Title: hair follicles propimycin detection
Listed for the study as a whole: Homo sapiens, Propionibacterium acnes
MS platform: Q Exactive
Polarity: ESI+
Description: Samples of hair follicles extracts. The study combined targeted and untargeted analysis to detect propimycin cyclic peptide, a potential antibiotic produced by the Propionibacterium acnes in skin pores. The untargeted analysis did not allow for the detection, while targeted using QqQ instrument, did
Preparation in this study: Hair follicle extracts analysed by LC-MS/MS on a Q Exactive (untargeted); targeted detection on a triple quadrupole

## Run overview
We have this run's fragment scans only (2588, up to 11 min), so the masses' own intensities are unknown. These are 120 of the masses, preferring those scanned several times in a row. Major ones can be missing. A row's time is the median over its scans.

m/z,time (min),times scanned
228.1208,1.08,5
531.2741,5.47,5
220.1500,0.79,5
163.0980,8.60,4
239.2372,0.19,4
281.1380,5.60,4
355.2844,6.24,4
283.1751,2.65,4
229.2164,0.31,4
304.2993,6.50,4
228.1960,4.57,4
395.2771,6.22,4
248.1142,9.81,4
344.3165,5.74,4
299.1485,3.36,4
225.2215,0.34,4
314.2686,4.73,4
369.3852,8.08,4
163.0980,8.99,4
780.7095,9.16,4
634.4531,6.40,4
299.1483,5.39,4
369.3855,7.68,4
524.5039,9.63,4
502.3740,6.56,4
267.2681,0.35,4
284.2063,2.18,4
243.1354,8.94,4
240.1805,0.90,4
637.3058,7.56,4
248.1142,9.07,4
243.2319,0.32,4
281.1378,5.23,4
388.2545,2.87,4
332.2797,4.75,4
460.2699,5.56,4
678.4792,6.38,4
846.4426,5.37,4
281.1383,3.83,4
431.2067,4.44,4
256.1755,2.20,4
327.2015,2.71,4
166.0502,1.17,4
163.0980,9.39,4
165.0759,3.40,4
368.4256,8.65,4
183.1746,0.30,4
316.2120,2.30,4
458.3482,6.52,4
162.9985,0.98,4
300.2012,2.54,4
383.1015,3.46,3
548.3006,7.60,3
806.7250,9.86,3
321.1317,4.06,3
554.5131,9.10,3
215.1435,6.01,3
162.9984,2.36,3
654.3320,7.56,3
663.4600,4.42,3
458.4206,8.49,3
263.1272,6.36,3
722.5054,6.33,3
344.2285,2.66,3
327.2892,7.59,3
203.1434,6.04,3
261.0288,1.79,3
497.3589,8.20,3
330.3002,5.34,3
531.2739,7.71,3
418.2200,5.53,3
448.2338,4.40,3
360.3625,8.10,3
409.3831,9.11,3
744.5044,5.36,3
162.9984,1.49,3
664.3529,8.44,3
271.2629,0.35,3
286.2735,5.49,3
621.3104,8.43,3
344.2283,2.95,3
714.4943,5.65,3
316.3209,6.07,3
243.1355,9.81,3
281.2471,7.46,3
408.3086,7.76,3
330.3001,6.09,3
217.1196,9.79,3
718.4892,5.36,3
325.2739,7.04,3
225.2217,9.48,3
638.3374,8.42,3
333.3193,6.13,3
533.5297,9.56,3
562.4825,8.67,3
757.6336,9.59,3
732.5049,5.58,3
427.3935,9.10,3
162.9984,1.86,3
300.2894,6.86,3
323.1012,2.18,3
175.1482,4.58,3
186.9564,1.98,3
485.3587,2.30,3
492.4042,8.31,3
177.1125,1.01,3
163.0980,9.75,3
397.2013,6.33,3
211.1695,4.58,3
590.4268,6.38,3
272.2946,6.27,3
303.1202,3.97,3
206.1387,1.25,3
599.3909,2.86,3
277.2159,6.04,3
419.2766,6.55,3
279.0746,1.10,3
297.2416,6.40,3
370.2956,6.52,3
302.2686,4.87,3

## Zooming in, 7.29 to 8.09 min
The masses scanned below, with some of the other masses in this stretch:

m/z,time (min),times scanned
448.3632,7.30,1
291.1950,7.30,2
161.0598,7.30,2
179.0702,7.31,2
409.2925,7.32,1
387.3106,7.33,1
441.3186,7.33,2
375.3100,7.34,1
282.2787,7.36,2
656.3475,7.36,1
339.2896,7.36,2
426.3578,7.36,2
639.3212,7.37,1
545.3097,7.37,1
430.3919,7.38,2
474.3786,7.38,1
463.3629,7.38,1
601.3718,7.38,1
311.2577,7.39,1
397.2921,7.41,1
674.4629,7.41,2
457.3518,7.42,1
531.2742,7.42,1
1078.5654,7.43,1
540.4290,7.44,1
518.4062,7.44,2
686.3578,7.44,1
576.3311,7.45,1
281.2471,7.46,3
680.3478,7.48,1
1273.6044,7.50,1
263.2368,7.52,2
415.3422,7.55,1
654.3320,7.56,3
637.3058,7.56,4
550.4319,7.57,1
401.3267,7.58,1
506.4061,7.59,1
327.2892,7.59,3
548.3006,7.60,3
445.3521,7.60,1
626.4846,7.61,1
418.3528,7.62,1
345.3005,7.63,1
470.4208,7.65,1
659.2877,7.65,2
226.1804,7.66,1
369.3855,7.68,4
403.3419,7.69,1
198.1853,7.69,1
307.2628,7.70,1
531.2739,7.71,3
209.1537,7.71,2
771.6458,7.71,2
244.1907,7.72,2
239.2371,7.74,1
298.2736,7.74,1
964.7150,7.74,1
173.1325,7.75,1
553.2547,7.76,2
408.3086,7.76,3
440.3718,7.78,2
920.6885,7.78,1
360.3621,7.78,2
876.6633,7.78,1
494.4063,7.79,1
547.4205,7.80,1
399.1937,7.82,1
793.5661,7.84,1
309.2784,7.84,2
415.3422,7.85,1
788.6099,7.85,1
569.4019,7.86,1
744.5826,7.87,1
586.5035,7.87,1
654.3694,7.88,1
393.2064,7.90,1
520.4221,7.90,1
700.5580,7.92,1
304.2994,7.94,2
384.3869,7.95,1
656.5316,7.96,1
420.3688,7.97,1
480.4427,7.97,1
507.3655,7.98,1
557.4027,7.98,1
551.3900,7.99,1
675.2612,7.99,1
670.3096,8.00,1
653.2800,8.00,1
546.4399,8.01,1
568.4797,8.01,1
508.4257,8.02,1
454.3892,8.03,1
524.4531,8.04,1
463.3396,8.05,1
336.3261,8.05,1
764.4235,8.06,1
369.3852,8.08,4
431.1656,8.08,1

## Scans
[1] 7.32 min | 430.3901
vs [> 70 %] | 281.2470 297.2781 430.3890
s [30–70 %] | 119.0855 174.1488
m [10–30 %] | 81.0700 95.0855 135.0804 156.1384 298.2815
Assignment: Ion formula probably C25H52NO4+. A better scan would help confirm this. Confidence 0.68.
Peaks:
430.3890 = C25H52NO4+ precursor
297.2781 = C19H37O2+
174.1488 = C9H20NO2+
156.1384 = C9H18NO+
135.0804 = C9H11O+
119.0855 = C9H11+
95.0855 = C7H11+
81.0700 = C6H9+
Chance of each structure for C25H51NO4 [M+H]+:
CCCCCCCCCCCCCCCC(=O)OC(C)CN(CC(C)O)CC(C)O (in silico), p=11%
not listed, p=89%

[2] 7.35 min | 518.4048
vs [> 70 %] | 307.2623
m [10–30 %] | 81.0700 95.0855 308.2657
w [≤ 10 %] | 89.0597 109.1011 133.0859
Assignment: C28H56NO7+; most likely C28H52O7 as [M+NH4]+. No structure assigned. Much of the strong signal is not assigned to this ion.

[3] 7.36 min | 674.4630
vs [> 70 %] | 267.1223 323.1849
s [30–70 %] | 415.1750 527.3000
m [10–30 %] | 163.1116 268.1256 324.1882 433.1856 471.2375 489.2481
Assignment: [M+NH4]+ of C39H60O8, probably CC(C)(C)c1cc(CCC(=O)OCC(CO)(CO)COC(=O)CCc2cc(C(C)(C)C)c(O)c(C(C)(C)C)c2)cc(C(C)(C)C)c1O. Confidence 0.76. Class: Benzene and substituted derivatives.
Peaks:
489.2481 = C27H37O8+
433.1856 = C23H29O8+
323.1849 = C18H27O5+
267.1223 = C14H19O5+
163.1116 = C11H15O+
Chance of each structure for C39H60O8 [M+NH4]+:
CC(C)(C)c1cc(CCC(=O)OCC(CO)(CO)COC(=O)CCc2cc(C(C)(C)C)c(O)c(C(C)(C)C)c2)cc(C(C)(C)C)c1O, p=76%
not listed, p=24%

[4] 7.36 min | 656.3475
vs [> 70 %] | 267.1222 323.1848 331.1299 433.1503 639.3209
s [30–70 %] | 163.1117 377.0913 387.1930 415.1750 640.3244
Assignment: Neutral losses: NH3 to 639.3209. No confident formula. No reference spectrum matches.

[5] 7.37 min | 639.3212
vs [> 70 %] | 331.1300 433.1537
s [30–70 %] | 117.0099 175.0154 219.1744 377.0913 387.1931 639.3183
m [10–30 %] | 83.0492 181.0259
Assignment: Small ions: 83.0492 C5H7O+. No confident formula. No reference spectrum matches.

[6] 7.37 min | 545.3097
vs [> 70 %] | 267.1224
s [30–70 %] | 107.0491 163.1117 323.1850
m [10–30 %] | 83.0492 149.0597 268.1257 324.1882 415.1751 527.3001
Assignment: [M+H]+ of C31H44O8, probably CC(C)(C)c1cc(CCC(=O)OCC(CO)(CO)COC(=O)CCc2ccc(O)c(C(C)(C)C)c2)ccc1O. Confidence 0.71. Class: Benzene and substituted derivatives.
Peaks:
527.3001 = C31H43O7+ (H2O lost)
415.1751 = C23H27O7+
323.1850 = C18H27O5+ (*CC(CO)(CO)COC(=O)CCc1ccc(O)c(C(C)(C)C)c1)
267.1224 = C14H19O5+
163.1117 = C11H15O+ (*Cc1ccc(O)c(C(C)(C)C)c1)
149.0597 = C9H9O2+
107.0491 = C7H7O+ hydroxybenzyl
83.0492 = C5H7O+
Chance of each structure for C31H44O8 [M+H]+:
CC(C)(C)c1cc(CCC(=O)OCC(CO)(CO)COC(=O)CCc2ccc(O)c(C(C)(C)C)c2)ccc1O, p=71%
not listed, p=29%

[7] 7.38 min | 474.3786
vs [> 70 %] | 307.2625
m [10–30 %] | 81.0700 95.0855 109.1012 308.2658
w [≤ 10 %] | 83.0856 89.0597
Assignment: C26H52NO6+; most likely C26H48O6 as [M+NH4]+. No structure assigned. Much of the strong signal is not assigned to this ion.

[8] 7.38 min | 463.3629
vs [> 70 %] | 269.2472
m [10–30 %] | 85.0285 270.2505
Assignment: Ranked ion formulas (unconfirmed): C25H51O7+ 0.66. The first would be C25H50O7 as [M+H]+. Under C25H51O7+: assigned product ions: 269.2472 C17H33O2+, 85.0285 C4H5O2+. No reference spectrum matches.

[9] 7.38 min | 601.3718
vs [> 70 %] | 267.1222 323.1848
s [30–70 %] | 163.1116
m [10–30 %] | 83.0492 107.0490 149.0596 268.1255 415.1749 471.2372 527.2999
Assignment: Ion formula probably C35H53O8+. Confidence 0.63.
Peaks:
527.2999 = C31H43O7+ (C4H10O lost)
471.2372 = C27H35O7+
415.1749 = C23H27O7+
323.1848 = C18H27O5+
267.1222 = C14H19O5+
163.1116 = C11H15O+
149.0596 = C9H9O2+
107.0490 = C7H7O+
83.0492 = C5H7O+
Chance of each structure for C35H52O8 [M+H]+:
CC(C)(C)c1cc(CCC(=O)OCC(CO)(CO)COC(=O)CCc2cc(C(C)(C)C)c(O)c(C(C)(C)C)c2)ccc1O (in silico), p=16%
not listed, p=84%

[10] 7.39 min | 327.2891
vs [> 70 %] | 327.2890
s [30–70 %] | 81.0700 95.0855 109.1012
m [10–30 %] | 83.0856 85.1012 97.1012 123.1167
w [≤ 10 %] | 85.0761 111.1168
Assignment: A weak lead: MG 17:0, C20H40O4, [M+H-H2O]+. Confidence 0.60.
Peaks:
327.2890 = C20H39O3+ precursor
111.1168 = C8H15+
109.1012 = C8H13+
97.1012 = C7H13+
95.0855 = C7H11+
85.1012 = C6H13+
83.0856 = C6H11+
81.0700 = C6H9+

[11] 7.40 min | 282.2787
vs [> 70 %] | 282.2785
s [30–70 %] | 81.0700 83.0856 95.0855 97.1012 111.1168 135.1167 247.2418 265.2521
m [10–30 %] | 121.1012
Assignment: A weak lead: FA 18:1 amide, C18H35NO, [M+H]+. Confidence 0.52.
Peaks:
282.2785 = C18H36NO+ precursor
265.2521 = C18H33O+ (NH3 lost)
247.2418 = C18H31+ (H2O + NH3 lost)
111.1168 = C8H15+
97.1012 = C7H13+
95.0855 = C7H11+
83.0856 = C6H11+
81.0700 = C6H9+

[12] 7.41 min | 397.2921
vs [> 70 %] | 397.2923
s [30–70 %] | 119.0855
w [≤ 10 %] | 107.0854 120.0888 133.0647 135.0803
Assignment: Small ions: 119.0855 C9H11+. No confident formula. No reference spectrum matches.

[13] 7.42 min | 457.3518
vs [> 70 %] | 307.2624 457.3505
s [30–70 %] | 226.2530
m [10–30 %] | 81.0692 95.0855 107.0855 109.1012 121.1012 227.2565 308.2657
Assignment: Comes out with scan 7, and the two masses fit one molecule, C26H48O6, as [M+NH4]+ there and [M+H]+ here. Without that clue: Small ions: 109.1012 C8H13+, 107.0855 C8H11+, 95.0855 C7H11+, 81.0692 C6H9+. No confident formula. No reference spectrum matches.

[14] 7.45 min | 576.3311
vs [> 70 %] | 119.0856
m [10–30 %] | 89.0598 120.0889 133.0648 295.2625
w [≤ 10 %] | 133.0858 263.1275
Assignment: Small ions: 119.0856 C9H11+, 89.0598 C4H9O2+. No confident formula. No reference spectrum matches.

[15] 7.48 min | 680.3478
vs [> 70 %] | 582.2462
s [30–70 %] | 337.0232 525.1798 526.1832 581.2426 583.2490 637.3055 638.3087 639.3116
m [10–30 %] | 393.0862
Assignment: No confident formula. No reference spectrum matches.

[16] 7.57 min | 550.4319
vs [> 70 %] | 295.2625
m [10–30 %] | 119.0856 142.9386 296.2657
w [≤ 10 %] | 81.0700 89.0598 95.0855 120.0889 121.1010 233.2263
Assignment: Small ions: 119.0856 C9H11+, 95.0855 C7H11+, 89.0598 C4H9O2+, 81.0700 C6H9+. No confident formula. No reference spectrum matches.

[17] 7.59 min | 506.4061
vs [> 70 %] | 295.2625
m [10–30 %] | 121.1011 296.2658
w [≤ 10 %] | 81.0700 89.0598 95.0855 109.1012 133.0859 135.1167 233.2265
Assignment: Small ions: 133.0859 C6H13O3+, 95.0855 C7H11+, 89.0598 C4H9O2+, 81.0700 C6H9+. No confident formula. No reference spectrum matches.

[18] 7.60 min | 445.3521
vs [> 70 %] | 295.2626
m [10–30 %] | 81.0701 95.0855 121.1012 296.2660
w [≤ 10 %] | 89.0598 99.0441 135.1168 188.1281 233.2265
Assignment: Ranked ion formulas (unconfirmed): C25H49O6+ 0.53. The first would be C25H48O6 as [M+H]+. Under C25H49O6+: peaks explained: 295.2626 C19H35O2+, 233.2265 C17H29+, 99.0441 C5H7O2+, 95.0855 C7H11+, 81.0701 C6H9+. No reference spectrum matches.

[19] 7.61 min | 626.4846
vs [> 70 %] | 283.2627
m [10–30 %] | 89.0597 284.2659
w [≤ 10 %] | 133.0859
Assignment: Likely CCCCCCCCCCCCCCCC(=O)OCCOCCOCCOCCOCCOCCOCCOCCO or a close isomer (C32H64O10, [M+NH4]+). Confidence 0.79. Class: Fatty Acyls.
Peaks:
283.2627 = C18H35O2+
133.0859 = C6H13O3+
89.0597 = C4H9O2+

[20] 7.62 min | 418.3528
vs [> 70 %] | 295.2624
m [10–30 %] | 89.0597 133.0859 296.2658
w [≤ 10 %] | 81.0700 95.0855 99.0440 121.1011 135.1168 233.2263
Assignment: Ion formula probably C23H48NO5+. Another ion of the same compound would help confirm this. Much of the strong signal is not assigned to this ion.

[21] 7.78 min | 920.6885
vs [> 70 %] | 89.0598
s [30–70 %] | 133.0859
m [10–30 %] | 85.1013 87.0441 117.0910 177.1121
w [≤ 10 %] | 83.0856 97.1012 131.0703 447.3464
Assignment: Tentatively CCCCCCCCCCCCCCCCOCCOCCOCCOCCOCCOCCOCCOCCOCCOCCOCCOCCOCCOCCOCCO or a related isomer (C46H94O16, [M+NH4]+). Confidence 0.51. Class: Organooxygen compounds.
Peaks:
447.3464 = C28H47O4+
177.1121 = C8H17O4+
133.0859 = C6H13O3+
131.0703 = C6H11O3+
117.0910 = C6H13O2+
97.1012 = C7H13+
89.0598 = C4H9O2+
87.0441 = C4H7O2+
85.1013 = C6H13+
83.0856 = C6H11+
Chance of each structure for C46H94O16 [M+NH4]+:
CCCCCCCCCCCCCCCCOCCOCCOCCOCCOCCOCCOCCOCCOCCOCCOCCOCCOCCOCCOCCO, p=37%
not listed, p=63%

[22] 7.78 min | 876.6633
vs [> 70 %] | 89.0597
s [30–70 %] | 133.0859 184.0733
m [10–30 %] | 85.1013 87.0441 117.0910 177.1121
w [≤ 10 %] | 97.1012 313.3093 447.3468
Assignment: Small ions: 133.0859 C6H13O3+, 117.0910 C6H13O2+, 97.1012 C7H13+, 89.0597 C4H9O2+, 87.0441 C4H7O2+, 85.1013 C6H13+. Possible markers: 133.0859 (polyethylene glycol unit), 89.0597 (polyethylene glycol unit). No confident formula. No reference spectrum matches.

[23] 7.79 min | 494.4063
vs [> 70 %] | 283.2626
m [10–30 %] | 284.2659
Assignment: Composition C26H56NO7+; not identified further. Much of the strong signal is not assigned to this ion.

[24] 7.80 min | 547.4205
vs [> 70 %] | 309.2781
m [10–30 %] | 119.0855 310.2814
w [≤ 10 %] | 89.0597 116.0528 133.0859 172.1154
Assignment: Tentatively CCCCCCCCC=CCCCCCCCC(=O)OCCOCCOCCOCCOCCOCCO or a related isomer (C30H58O8, [M+H]+). Confidence 0.52. Class: Fatty Acyls.
Peaks:
309.2781 = C20H37O2+
119.0855 = C9H11+

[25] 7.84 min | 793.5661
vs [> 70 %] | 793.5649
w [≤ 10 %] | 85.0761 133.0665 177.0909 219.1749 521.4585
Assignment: Tentatively CCCCCCCCCCCCCCCCOCCOCCOCCOCCOCCOCCOCCOCCOCCOCCOCCOCCO or a related isomer (C40H82O13, [M+Na]+). Confidence 0.51. Class: Organooxygen compounds. Another ion of the same compound would help confirm this.
Peaks:
793.5649 = C40H82NaO13+ precursor
219.1749 = C15H23O+
177.0909 = C11H13O2+

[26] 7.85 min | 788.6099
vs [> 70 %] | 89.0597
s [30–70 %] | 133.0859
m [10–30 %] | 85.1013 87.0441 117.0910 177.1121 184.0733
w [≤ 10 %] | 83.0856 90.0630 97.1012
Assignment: Appears at about the same time as scan 25, and the two masses fit one molecule, C40H82O13, as [M+Na]+ there and [M+NH4]+ here. Tentatively CCCCCCCCCCCCCCCCOCCOCCOCCOCCOCCOCCOCCOCCOCCOCCOCCOCCO or a related isomer (C40H82O13, [M+NH4]+). Confidence 0.52. Class: Organooxygen compounds.
Peaks:
177.1121 = C8H17O4+
133.0859 = C6H13O3+
117.0910 = C6H13O2+
97.1012 = C7H13+
89.0597 = C4H9O2+
87.0441 = C4H7O2+
85.1013 = C6H13+
83.0856 = C6H11+
Chance of each structure for C40H82O13 [M+NH4]+:
CCCCCCCCCCCCCCCCOCCOCCOCCOCCOCCOCCOCCOCCOCCOCCOCCOCCO, p=38%
CCCCCCCCC(CCCCCC)COCCOCCOCCOCCOCCOCCOCCOCCOCCOCCOCCOCCO, p=5%
CCCCCCCCCCCCC(CC)COCCOCCOCCOCCOCCOCCOCCOCCOCCOCCOCCOCCO, p=4%
not listed, p=53%

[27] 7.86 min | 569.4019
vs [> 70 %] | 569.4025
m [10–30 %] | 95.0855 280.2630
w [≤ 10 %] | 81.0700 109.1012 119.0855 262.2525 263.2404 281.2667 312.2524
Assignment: Comes out with scan 24, and together they fit one molecule, C30H58O8, as [M+H]+ there and [M+Na]+ here. So this ion is probably C30H58NaO8+.
Peaks:
569.4025 = C30H58NaO8+ precursor
119.0855 = C9H11+
109.1012 = C8H13+
95.0855 = C7H11+
81.0700 = C6H9+

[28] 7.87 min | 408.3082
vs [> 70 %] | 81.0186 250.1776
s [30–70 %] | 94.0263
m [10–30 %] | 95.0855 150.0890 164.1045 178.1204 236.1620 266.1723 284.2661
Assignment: Ion formula probably C22H43NNaO4+. Confidence 0.57.
Peaks:
266.1723 = C13H25NNaO3+
250.1776 = C13H25NNaO2+
236.1620 = C12H23NNaO2+
178.1204 = C9H17NNaO+
164.1045 = C8H15NNaO+
150.0890 = C7H13NNaO+
95.0855 = C7H11+
94.0263 = C3H5NNaO+

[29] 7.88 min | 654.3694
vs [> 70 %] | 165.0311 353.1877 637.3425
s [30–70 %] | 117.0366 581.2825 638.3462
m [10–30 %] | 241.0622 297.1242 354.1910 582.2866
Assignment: Neutral losses: NH3 to 637.3425. No confident formula. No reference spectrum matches.

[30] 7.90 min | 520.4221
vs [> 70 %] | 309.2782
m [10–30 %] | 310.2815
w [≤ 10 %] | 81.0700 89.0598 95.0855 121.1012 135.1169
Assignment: C28H58NO7+; most likely C28H54O7 as [M+NH4]+. No structure assigned. Much of the strong signal is not assigned to this ion.

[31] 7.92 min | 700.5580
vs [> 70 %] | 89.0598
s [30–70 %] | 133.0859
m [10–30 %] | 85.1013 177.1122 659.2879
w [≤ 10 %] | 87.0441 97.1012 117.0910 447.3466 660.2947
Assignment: Tentatively CCCCCCCCCCCCCCCCOCCOCCOCCOCCOCCOCCOCCOCCOCCOCCO or a related isomer (C36H74O11, [M+NH4]+). Confidence 0.50. Class: Organooxygen compounds.
Peaks:
177.1122 = C8H17O4+
133.0859 = C6H13O3+
117.0910 = C6H13O2+
97.1012 = C7H13+
89.0598 = C4H9O2+
87.0441 = C4H7O2+
85.1013 = C6H13+

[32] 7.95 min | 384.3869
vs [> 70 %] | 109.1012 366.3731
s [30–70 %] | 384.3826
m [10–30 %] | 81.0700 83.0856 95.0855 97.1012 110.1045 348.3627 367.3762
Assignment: Small ions: 109.1012 C8H13+, 97.1012 C7H13+, 95.0855 C7H11+, 83.0856 C6H11+, 81.0700 C6H9+. No confident formula. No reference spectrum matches.

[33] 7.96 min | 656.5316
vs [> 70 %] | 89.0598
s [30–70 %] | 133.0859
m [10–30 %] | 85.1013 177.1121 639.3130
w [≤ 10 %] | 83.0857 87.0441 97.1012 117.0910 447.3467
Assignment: Tentatively CCCCCCCCCCCCCCCCOCCOCCOCCOCCOCCOCCOCCOCCOCCO or a related isomer (C34H70O10, [M+NH4]+). Confidence 0.66. Class: Organooxygen compounds.
Peaks:
117.0910 = C6H13O2+
97.1012 = C7H13+
87.0441 = C4H7O2+
85.1013 = C6H13+
83.0857 = C6H11+

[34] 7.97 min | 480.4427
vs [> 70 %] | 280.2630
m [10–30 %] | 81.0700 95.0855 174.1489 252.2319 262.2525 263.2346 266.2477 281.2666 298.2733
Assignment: Composition C30H58NO3+; not identified further. Confidence 0.97.
Peaks:
298.2733 = C18H36NO2+
280.2630 = C18H34NO+
266.2477 = C17H32NO+
262.2525 = C18H32N+
252.2319 = C16H30NO+
174.1489 = C9H20NO2+
95.0855 = C7H11+
81.0700 = C6H9+
Chance of each structure for C30H57NO3 [M+H]+:
CCCCCCCCCCCCCC=CC(=O)C(CO)NC(=O)CCCCCCCCCCC (in silico), p=10%
not listed, p=90%

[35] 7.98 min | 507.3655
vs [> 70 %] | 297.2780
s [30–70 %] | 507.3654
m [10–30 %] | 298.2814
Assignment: Ranked ion formulas (unconfirmed): C30H51O6+ 0.17; C25H51N2O8+ 0.11; C28H52NaO6+ 0.10. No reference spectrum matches.

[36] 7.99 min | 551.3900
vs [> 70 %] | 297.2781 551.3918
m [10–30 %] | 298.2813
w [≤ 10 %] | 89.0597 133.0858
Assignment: Small ions: 89.0597 C4H9O2+. Ranked ion formulas (unconfirmed): C27H55N2O9+ 0.24. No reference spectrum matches.

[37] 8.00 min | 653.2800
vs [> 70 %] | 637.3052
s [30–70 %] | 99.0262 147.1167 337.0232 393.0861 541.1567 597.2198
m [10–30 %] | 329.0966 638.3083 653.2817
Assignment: Small ions: 147.1167 C11H15+. No confident formula. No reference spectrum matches.

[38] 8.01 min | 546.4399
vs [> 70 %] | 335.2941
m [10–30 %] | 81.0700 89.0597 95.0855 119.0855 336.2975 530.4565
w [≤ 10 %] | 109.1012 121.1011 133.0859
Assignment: Small ions: 133.0859 C6H13O3+, 119.0855 C9H11+, 109.1012 C8H13+, 95.0855 C7H11+, 89.0597 C4H9O2+, 81.0700 C6H9+. No confident formula. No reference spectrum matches.

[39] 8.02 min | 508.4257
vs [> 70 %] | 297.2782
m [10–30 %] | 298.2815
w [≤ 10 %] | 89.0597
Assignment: Ranked ion formulas (unconfirmed): C33H54N3O+ 0.09. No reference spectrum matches.

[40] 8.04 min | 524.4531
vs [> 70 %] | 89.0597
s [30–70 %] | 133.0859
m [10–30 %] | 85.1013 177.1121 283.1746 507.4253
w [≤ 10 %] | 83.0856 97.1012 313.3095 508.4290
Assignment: Tentatively CCCCCCCCCCCCCCCCOCCOCCOCCOCCOCCOCCO or a related isomer (C28H58O7, [M+NH4]+). Confidence 0.57.
Peaks:
507.4253 = C28H59O7+ (NH3 lost)
283.1746 = C12H27O7+
97.1012 = C7H13+
85.1013 = C6H13+
83.0856 = C6H11+

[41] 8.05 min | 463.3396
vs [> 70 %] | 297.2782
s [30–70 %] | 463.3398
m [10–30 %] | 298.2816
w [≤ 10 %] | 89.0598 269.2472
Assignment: Ion formula probably C31H44NO2+. What was isolated is the M+1 isotope of that ion. Confidence 0.76.

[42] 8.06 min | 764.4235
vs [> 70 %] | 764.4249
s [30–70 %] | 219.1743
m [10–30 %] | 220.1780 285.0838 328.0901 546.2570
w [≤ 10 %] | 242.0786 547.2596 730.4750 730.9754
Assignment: No confident formula. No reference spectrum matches.

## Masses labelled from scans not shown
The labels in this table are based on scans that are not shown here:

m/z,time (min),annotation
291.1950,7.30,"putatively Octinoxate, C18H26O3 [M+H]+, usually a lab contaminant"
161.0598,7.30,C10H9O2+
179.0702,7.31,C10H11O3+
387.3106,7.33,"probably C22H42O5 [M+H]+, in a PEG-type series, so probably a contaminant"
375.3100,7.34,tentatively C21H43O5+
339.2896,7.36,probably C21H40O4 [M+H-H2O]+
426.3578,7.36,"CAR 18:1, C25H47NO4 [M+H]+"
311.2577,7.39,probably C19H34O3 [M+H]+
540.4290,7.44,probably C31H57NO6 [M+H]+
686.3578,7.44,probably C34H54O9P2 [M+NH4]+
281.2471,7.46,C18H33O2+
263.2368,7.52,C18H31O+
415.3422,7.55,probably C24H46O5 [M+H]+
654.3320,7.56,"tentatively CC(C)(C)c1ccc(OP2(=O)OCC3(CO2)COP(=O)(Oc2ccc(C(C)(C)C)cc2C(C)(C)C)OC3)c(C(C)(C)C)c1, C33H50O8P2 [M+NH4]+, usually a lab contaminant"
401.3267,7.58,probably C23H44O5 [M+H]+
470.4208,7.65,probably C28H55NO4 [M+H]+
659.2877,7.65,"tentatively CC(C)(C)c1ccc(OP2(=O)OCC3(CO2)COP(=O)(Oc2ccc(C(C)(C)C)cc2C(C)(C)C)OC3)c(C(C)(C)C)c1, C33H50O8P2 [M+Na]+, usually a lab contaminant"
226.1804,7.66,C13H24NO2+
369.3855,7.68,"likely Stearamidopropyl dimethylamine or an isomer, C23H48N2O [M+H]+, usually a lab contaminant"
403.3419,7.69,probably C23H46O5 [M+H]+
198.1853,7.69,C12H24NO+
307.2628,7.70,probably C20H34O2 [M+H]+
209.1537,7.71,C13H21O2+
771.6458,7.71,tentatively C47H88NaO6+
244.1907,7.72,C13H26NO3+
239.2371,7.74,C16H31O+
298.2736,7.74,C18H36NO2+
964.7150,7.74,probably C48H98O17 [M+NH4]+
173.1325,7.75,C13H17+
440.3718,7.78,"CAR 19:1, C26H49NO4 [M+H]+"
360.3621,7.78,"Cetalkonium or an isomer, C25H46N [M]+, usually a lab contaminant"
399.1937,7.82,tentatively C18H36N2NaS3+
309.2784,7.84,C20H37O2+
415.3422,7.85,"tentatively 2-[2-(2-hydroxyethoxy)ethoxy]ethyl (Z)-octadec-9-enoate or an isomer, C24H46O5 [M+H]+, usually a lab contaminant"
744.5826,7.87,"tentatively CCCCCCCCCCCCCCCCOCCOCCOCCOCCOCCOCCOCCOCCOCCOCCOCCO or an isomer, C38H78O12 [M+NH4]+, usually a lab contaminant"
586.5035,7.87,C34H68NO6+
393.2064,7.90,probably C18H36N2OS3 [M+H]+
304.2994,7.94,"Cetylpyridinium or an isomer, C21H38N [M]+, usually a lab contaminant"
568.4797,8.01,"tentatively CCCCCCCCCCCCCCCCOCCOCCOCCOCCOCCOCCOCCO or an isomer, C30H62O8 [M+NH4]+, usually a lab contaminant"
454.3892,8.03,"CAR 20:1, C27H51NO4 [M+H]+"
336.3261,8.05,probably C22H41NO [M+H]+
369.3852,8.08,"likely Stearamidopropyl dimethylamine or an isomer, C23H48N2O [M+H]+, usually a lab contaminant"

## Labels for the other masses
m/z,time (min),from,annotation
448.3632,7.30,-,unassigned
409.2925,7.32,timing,"probably [M+Na]+ of the molecule that gives 387.3106 (C22H42O5), in a PEG-type series, so probably a contaminant"
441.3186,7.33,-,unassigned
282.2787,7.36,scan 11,"tentatively FA 18:1 amide, C18H35NO [M+H]+, usually a lab contaminant"
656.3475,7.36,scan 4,unassigned
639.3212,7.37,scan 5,unassigned
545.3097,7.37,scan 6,"likely CC(C)(C)c1cc(CCC(=O)OCC(CO)(CO)COC(=O)CCc2ccc(O)c(C(C)(C)C)c2)ccc1O, C31H44O8 [M+H]+, usually a lab contaminant"
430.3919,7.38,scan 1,tentatively C25H52NO4+
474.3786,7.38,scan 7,probably C26H48O6 [M+NH4]+ (the spectrum may be mixed)
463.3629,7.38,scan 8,unassigned
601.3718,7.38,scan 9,tentatively C35H53O8+
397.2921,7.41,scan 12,unassigned
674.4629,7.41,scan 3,"likely CC(C)(C)c1cc(CCC(=O)OCC(CO)(CO)COC(=O)CCc2cc(C(C)(C)C)c(O)c(C(C)(C)C)c2)cc(C(C)(C)C)c1O, C39H60O8 [M+NH4]+, usually a lab contaminant"
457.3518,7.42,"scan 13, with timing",probably [M+H]+ of the molecule that gives 474.3786 (C26H48O6)
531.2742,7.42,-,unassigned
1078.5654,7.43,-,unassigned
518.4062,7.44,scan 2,probably C28H52O7 [M+NH4]+ (the spectrum may be mixed)
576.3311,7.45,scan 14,unassigned
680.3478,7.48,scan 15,unassigned
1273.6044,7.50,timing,"probably [2M+H]+ of the molecule that gives 654.3320 (C33H50O8P2), usually a lab contaminant"
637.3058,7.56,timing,"probably [M+H]+ of the molecule that gives 654.3320 (C33H50O8P2), usually a lab contaminant"
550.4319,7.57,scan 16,unassigned
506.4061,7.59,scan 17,unassigned
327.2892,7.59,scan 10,"tentatively MG 17:0, C20H40O4 [M+H-H2O]+"
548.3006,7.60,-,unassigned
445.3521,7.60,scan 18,unassigned
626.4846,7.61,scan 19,"likely CCCCCCCCCCCCCCCC(=O)OCCOCCOCCOCCOCCOCCOCCOCCO or an isomer, C32H64O10 [M+NH4]+, usually a lab contaminant"
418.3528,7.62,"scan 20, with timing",probably [M+NH4]+ of the molecule that gives 401.3267 (C23H44O5)
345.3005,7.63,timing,probably [M+H]+ of the molecule that gives 327.2892 (tentatively MG 17:0)
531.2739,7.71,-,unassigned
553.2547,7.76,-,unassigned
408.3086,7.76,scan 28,tentatively C22H43NNaO4+
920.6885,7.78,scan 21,"tentatively CCCCCCCCCCCCCCCCOCCOCCOCCOCCOCCOCCOCCOCCOCCOCCOCCOCCOCCOCCOCCO or an isomer, C46H94O16 [M+NH4]+, usually a lab contaminant"
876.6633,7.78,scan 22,unassigned
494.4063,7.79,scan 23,probably C26H56NO7+ (the spectrum may be mixed)
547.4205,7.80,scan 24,"tentatively CCCCCCCCC=CCCCCCCCC(=O)OCCOCCOCCOCCOCCOCCO or an isomer, C30H58O8 [M+H]+, usually a lab contaminant"
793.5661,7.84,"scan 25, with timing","probably [M+Na]+ of the molecule that gives 788.6099 (C40H82O13), usually a lab contaminant"
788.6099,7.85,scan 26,"tentatively CCCCCCCCCCCCCCCCOCCOCCOCCOCCOCCOCCOCCOCCOCCOCCOCCOCCO or an isomer, C40H82O13 [M+NH4]+, usually a lab contaminant"
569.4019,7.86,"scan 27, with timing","probably [M+Na]+ of the molecule that gives 547.4205 (tentatively CCCCCCCCC=CCCCCCCCC(=O)OCCOCCOCCOCCOCCOCCO or an isomer), usually a lab contaminant"
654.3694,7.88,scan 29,unassigned
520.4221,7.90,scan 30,probably C28H54O7 [M+NH4]+ (the spectrum may be mixed)
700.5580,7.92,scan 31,"tentatively CCCCCCCCCCCCCCCCOCCOCCOCCOCCOCCOCCOCCOCCOCCOCCO or an isomer, C36H74O11 [M+NH4]+, usually a lab contaminant"
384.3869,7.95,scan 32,unassigned
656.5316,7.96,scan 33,"tentatively CCCCCCCCCCCCCCCCOCCOCCOCCOCCOCCOCCOCCOCCOCCO or an isomer, C34H70O10 [M+NH4]+, usually a lab contaminant"
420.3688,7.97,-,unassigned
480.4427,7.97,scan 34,C30H58NO3+
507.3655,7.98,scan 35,unassigned
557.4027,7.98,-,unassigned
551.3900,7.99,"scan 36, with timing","probably [M+2Na-H]+ of the molecule that gives 524.4531 (tentatively CCCCCCCCCCCCCCCCOCCOCCOCCOCCOCCOCCO or an isomer), usually a lab contaminant"
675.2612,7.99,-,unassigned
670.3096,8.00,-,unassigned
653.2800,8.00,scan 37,unassigned
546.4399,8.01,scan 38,unassigned
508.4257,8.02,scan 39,unassigned
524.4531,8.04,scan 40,"tentatively CCCCCCCCCCCCCCCCOCCOCCOCCOCCOCCOCCO or an isomer, C28H58O7 [M+NH4]+, usually a lab contaminant"
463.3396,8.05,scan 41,perhaps an isotope peak of C31H44NO2+
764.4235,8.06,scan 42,unassigned
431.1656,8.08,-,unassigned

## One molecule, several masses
- At 7.33 min, 2 masses probably come from one molecule, C22H42O5, in a PEG-type series, so probably a contaminant: 387.3106 [M+H]+ and 409.2925 [M+Na]+.
- At 7.38 min, 2 masses probably come from one molecule, C26H48O6: 474.3786 [M+NH4]+ and 457.3518 [M+H]+.
- At 7.56 min, 3 masses probably come from one molecule, tentatively CC(C)(C)c1ccc(OP2(=O)OCC3(CO2)COP(=O)(Oc2ccc(C(C)(C)C)cc2C(C)(C)C)OC3)c(C(C)(C)C)c1 (C33H50O8P2), usually a lab contaminant: 654.3320 [M+NH4]+, 637.3058 [M+H]+ and 1273.6044 [2M+H]+.
- At 7.58 min, 2 masses probably come from one molecule, C23H44O5: 401.3267 [M+H]+ and 418.3528 [M+NH4]+.
- At 7.59 min, 2 masses probably come from one molecule, tentatively MG 17:0 (C20H40O4): 327.2892 [M+H-H2O]+ and 345.3005 [M+H]+.
- At 7.80 min, 2 masses probably come from one molecule, tentatively CCCCCCCCC=CCCCCCCCC(=O)OCCOCCOCCOCCOCCOCCO or an isomer (C30H58O8), usually a lab contaminant: 547.4205 [M+H]+ and 569.4019 [M+Na]+.
- At 7.85 min, 2 masses probably come from one molecule, tentatively CCCCCCCCCCCCCCCCOCCOCCOCCOCCOCCOCCOCCOCCOCCOCCOCCOCCO or an isomer (C40H82O13), usually a lab contaminant: 788.6099 [M+NH4]+ and 793.5661 [M+Na]+.
- At 8.04 min, 2 masses probably come from one molecule, tentatively CCCCCCCCCCCCCCCCOCCOCCOCCOCCOCCOCCO or an isomer (C28H58O7), usually a lab contaminant: 524.4531 [M+NH4]+ and 551.3900 [M+2Na-H]+.